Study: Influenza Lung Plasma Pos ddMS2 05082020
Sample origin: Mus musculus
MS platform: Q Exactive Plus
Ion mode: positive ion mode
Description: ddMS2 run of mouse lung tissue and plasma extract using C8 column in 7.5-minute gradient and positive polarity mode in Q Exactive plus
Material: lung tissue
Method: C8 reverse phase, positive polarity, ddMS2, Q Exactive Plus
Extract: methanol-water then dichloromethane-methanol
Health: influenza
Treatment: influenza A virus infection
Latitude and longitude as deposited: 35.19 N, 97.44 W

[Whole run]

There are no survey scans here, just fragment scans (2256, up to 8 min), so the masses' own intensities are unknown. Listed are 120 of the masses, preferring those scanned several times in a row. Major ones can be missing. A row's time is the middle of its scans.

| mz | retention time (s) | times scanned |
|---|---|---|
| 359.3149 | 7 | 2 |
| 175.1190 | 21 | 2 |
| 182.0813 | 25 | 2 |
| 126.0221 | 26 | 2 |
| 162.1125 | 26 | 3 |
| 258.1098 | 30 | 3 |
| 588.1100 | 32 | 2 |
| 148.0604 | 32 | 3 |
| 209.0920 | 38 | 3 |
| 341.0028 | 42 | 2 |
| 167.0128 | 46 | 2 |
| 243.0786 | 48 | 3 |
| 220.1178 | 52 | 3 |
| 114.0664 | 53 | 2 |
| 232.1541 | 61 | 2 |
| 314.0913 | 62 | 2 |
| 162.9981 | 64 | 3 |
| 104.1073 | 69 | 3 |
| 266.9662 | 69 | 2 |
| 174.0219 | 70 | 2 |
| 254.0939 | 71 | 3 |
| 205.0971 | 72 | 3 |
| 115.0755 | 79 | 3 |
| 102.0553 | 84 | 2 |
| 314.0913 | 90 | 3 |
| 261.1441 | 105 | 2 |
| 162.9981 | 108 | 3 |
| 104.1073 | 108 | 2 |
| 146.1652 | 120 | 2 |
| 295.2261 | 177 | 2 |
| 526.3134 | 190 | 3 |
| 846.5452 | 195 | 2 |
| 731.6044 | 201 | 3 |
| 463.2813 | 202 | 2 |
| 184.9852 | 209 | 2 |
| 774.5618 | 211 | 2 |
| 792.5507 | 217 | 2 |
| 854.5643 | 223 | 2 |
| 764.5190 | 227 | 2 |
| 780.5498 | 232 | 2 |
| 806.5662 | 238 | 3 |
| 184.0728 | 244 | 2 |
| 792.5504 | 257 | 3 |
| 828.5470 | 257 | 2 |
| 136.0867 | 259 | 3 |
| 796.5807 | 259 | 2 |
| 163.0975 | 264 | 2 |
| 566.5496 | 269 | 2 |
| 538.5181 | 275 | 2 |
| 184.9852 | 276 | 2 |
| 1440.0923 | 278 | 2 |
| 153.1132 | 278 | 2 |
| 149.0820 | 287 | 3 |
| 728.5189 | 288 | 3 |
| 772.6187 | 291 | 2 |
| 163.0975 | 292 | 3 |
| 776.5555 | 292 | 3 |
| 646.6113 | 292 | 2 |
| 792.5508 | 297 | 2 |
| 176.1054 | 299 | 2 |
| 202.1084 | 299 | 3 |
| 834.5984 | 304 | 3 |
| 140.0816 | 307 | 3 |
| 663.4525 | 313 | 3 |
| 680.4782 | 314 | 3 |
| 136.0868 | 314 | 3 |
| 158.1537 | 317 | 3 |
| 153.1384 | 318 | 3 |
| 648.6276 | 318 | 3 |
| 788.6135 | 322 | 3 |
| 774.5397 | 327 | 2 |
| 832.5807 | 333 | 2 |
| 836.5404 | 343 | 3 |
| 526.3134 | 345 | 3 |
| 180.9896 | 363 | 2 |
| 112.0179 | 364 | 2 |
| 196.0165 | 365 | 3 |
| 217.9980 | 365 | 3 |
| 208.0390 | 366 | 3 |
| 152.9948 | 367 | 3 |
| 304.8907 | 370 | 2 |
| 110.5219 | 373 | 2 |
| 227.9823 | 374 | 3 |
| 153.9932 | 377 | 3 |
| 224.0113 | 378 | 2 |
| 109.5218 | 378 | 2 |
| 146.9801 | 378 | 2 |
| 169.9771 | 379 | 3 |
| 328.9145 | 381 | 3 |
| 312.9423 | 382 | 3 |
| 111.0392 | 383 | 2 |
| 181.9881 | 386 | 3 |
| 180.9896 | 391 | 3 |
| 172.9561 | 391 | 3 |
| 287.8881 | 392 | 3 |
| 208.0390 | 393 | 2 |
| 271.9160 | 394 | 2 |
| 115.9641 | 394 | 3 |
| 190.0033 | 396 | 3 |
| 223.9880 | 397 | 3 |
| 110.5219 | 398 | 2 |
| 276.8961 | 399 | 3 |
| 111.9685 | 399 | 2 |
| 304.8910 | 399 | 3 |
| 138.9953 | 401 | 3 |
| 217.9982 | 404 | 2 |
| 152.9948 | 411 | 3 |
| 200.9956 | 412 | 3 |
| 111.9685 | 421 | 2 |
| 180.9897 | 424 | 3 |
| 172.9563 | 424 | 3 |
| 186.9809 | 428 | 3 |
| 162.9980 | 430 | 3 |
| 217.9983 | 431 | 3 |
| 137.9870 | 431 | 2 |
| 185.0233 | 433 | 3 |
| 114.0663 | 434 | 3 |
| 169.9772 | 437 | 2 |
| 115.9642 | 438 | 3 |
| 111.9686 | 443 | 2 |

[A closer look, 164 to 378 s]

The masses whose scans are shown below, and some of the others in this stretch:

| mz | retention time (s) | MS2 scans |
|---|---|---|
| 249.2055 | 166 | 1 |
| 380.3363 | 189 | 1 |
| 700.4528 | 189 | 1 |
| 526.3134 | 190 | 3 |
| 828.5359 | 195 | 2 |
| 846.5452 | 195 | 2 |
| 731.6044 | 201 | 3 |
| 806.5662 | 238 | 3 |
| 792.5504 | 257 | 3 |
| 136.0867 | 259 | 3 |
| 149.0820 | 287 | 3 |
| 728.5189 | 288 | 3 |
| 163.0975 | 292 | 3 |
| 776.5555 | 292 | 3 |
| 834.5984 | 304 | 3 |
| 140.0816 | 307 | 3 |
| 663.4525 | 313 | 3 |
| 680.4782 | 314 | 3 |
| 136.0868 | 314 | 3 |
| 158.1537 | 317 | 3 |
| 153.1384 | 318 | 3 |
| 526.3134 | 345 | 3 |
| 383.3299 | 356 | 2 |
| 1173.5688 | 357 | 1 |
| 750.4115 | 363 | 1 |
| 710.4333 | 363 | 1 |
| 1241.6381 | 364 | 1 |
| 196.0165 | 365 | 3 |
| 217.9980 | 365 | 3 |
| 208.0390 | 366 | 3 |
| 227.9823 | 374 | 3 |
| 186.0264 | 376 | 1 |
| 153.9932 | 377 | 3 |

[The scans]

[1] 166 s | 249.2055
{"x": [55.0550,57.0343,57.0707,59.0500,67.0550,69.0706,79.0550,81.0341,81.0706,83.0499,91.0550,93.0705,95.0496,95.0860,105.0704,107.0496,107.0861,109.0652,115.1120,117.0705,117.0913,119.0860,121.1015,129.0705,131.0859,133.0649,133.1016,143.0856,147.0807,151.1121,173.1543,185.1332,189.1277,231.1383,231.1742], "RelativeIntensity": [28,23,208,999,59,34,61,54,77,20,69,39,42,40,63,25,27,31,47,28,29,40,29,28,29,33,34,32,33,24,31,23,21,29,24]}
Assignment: Likely formula C13H28O4 ([M+H]+, ion C13H29O4+). Class: Organooxygen compounds.
Peak formulas, by exact mass:
57.0707 C4H9+
59.0500 C3H7O+
67.0550 C5H7+
79.0550 C6H7+
81.0341 C5H5O+
81.0706 C6H9+
91.0550 C7H7+
95.0496 C6H7O+
95.0860 C7H11+
105.0704 C8H9+
115.1120 C7H15O+
119.0860 C9H11+

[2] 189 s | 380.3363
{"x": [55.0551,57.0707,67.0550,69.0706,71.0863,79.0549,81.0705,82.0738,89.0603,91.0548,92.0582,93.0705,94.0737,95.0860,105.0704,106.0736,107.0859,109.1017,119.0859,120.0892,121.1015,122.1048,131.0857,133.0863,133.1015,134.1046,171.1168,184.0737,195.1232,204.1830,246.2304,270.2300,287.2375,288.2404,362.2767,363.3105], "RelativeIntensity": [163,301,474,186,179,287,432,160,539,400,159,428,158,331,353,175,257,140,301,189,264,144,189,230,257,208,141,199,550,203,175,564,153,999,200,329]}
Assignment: Composition C20H46NO5+; not identified further. Class: Organooxygen compounds.
Peak formulas, by exact mass:
55.0551 C4H7+
57.0707 C4H9+
67.0550 C5H7+
69.0706 C5H9+
71.0863 C5H11+
79.0549 C6H7+
81.0705 C6H9+
91.0548 C7H7+
93.0705 C7H9+
95.0860 C7H11+
105.0704 C8H9+
107.0859 C8H11+
109.1017 C8H13+
119.0859 C9H11+
121.1015 C9H13+
131.0857 C10H11+
133.1015 C10H13+
195.1232 C8H19O5+
363.3105 C20H43O5+ (loss of NH3)

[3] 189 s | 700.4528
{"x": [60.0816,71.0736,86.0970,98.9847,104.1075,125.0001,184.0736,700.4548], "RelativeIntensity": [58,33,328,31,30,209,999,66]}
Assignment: Ion formula probably C35H68NNaO9P+. A better scan would help confirm this.
Peak formulas, by exact mass:
60.0816 C3H10N+
86.0970 C5H12N+
700.4548 precursor

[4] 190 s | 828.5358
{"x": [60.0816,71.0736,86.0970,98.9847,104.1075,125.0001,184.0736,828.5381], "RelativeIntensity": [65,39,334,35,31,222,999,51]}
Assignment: Ion formula probably C44H79NO11P+. Class: Glycerophospholipids.
Peak formulas, by exact mass:
60.0816 C3H10N+
86.0970 C5H12N+
125.0001 C2H6O4P+
184.0736 C5H15NO4P+
828.5381 precursor

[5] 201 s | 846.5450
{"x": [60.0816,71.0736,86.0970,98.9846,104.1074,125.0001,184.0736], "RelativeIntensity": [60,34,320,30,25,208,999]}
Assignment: Tentatively the lipid PC 36:4;O4 (C44H80NO12P, [M+H]+).
Peak formulas, by exact mass:
60.0816 C3H10N+
86.0970 C5H12N+
125.0001 C2H6O4P+
184.0736 C5H15NO4P+

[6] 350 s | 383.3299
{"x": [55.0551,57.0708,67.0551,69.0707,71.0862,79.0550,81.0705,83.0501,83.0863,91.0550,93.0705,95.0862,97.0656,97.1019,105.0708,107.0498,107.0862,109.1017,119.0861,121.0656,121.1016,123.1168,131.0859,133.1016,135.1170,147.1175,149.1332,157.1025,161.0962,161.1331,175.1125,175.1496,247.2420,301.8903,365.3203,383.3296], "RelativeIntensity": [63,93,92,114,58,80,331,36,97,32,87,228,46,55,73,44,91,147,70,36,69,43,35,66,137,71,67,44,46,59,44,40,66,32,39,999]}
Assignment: Level 3: C27H44O2 | [M+H-H2O]+ | Calcidiol or isomer | C1(O)CCC(=C)C(=CC=C2CCCC3(C)C2CCC3C(C)CCCC(C)(C)O)C1. (Lipids and lipid-like molecules / Steroids and steroid derivatives).
Peak formulas, by exact mass:
57.0708 C4H9+
67.0551 C5H7+
69.0707 C5H9+
71.0862 C5H11+
79.0550 C6H7+
81.0705 C6H9+
83.0863 C6H11+
91.0550 C7H7+
93.0705 C7H9+
95.0862 C7H11+
105.0708 C8H9+
107.0862 C8H11+
109.1017 C8H13+
119.0861 C9H11+
121.1016 C9H13+
131.0859 C10H11+
133.1016 C10H13+
135.1170 C10H15+
149.1332 C11H17+
157.1025 C12H13+
365.3203 C27H41+ (loss of H2O)
383.3296 precursor

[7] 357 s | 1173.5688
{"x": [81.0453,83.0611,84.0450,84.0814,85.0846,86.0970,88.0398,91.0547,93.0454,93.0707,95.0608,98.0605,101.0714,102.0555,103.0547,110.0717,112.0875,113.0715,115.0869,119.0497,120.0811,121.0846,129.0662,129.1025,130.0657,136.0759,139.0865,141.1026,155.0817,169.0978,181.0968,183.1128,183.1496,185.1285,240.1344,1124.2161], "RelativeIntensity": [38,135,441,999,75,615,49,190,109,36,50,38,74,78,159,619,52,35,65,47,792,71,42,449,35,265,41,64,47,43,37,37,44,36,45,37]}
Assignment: Fragments with one fitting formula: 120.0811 C8H10N+, 115.0869 C5H11N2O+, 112.0875 C5H10N3+, 110.0717 C5H8N3+, 103.0547 C8H7+, 102.0555 C4H8NO2+, 101.0714 C4H9N2O+, 93.0454 C5H5N2+, 91.0547 C7H7+, 86.0970 C5H12N+, 84.0814 C5H10N+, 84.0450 C4H6NO+, 83.0611 C4H7N2+. Often a marker: 120.0811 (phenylalanine immonium), 110.0717 (histidine immonium), 91.0547 (benzyl or tropylium); isomers are possible.

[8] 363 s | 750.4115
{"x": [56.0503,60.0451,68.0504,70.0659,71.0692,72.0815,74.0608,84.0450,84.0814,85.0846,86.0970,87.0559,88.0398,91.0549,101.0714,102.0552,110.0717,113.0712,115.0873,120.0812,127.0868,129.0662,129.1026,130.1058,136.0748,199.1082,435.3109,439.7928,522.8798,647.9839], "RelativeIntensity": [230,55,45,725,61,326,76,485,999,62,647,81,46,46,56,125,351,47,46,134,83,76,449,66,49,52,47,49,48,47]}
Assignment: Fragments with one fitting formula: 129.0662 C5H9N2O2+, 120.0812 C8H10N+, 110.0717 C5H8N3+, 102.0552 C4H8NO2+, 101.0714 C4H9N2O+, 87.0559 C3H7N2O+, 86.0970 C5H12N+, 84.0814 C5H10N+, 84.0450 C4H6NO+, 74.0608 C3H8NO+, 72.0815 C4H10N+, 70.0659 C4H8N+, 60.0451 C2H6NO+, 56.0503 C3H6N+. Often a marker: 110.0717 (histidine immonium), 86.0970 (leucine or isoleucine immonium), 84.0814 (lysine or pipecolate immonium); isomers are possible.

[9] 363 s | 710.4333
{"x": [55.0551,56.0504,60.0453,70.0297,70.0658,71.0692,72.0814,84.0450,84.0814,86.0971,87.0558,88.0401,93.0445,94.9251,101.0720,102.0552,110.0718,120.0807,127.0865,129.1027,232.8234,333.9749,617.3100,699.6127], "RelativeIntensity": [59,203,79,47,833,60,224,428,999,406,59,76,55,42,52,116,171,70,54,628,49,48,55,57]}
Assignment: Fragments with one fitting formula: 120.0807 C8H10N+, 110.0718 C5H8N3+, 102.0552 C4H8NO2+, 101.0720 C4H9N2O+, 93.0445 C5H5N2+, 88.0401 C3H6NO2+, 87.0558 C3H7N2O+, 86.0971 C5H12N+, 84.0814 C5H10N+, 84.0450 C4H6NO+, 72.0814 C4H10N+, 70.0658 C4H8N+, 60.0453 C2H6NO+, 56.0504 C3H6N+, 55.0551 C4H7+. Often a marker: 110.0718 (histidine immonium), 86.0971 (leucine or isoleucine immonium), 84.0814 (lysine or pipecolate immonium); isomers are possible.

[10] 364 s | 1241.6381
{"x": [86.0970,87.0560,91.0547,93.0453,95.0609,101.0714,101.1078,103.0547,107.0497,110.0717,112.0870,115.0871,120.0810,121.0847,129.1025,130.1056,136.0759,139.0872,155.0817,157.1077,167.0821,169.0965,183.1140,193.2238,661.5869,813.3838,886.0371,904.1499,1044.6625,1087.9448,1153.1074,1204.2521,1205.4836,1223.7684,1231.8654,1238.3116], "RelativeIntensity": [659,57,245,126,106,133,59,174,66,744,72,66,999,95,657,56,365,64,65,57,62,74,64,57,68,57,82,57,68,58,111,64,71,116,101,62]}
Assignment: Fragments with one fitting formula: 139.0872 C7H11N2O+, 120.0810 C8H10N+, 115.0871 C5H11N2O+, 112.0870 C5H10N3+, 110.0717 C5H8N3+, 107.0497 C7H7O+, 103.0547 C8H7+, 101.1078 C5H13N2+, 101.0714 C4H9N2O+, 95.0609 C5H7N2+, 93.0453 C5H5N2+, 91.0547 C7H7+, 87.0560 C3H7N2O+, 86.0970 C5H12N+. Often a marker: 120.0810 (phenylalanine immonium), 110.0717 (histidine immonium), 91.0547 (benzyl or tropylium); isomers are possible.

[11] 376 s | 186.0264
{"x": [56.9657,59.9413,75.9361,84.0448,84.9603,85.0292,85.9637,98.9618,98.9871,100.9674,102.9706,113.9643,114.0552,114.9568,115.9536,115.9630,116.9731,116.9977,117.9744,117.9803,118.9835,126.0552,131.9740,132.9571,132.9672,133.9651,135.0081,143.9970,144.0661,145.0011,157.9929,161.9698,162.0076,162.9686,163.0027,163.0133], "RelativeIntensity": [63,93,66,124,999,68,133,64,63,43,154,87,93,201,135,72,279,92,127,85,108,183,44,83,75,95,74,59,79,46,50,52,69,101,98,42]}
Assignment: Likely inorganic or metal-containing ion.

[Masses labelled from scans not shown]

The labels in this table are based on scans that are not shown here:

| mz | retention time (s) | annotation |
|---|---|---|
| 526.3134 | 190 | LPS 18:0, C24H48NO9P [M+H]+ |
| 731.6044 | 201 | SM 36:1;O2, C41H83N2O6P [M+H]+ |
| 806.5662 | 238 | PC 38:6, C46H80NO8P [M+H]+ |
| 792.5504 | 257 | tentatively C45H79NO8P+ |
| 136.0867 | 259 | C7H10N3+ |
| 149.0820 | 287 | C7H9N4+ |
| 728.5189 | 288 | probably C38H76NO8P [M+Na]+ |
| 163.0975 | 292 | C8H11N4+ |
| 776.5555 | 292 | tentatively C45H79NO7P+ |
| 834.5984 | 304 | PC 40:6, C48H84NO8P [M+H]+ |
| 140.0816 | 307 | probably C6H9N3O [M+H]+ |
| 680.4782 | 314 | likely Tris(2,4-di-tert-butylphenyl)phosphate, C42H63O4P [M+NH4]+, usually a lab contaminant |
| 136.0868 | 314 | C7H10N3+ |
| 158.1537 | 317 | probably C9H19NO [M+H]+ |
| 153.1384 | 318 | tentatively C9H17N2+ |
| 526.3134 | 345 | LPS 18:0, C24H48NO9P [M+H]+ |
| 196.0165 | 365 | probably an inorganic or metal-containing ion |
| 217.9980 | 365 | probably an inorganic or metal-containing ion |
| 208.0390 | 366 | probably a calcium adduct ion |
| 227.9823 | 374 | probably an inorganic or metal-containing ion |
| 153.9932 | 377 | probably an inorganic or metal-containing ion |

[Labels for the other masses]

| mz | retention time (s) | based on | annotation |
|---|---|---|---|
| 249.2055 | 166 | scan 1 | probably C13H28O4 [M+H]+ |
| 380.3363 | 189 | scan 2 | C20H46NO5+ |
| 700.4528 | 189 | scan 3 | tentatively C35H68NNaO9P+ |
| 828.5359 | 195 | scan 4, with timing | probably [M+H-H2O]+ of the molecule that gives 846.5452 (tentatively PC 36:4;O4) |
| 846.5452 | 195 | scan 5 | tentatively PC 36:4;O4, C44H80NO12P [M+H]+ |
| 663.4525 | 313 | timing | probably [M+H]+ of the molecule that gives 680.4782 (likely Tris(2,4-di-tert-butylphenyl)phosphate), usually a lab contaminant |
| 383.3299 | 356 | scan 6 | tentatively Calcidiol or an isomer, C27H44O2 [M+H-H2O]+ |
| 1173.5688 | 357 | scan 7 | unassigned |
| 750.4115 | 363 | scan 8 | unassigned |
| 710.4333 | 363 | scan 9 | unassigned |
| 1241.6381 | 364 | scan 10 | unassigned |
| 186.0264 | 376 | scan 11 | probably an inorganic or metal-containing ion |

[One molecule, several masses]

- At 195 s, 2 masses probably come from one molecule, tentatively PC 36:4;O4 (C44H80NO12P): 846.5452 [M+H]+ and 828.5359 [M+H-H2O]+.
- At 314 s, 2 masses probably come from one molecule, likely Tris(2,4-di-tert-butylphenyl)phosphate (C42H63O4P), usually a lab contaminant: 680.4782 [M+NH4]+ and 663.4525 [M+H]+.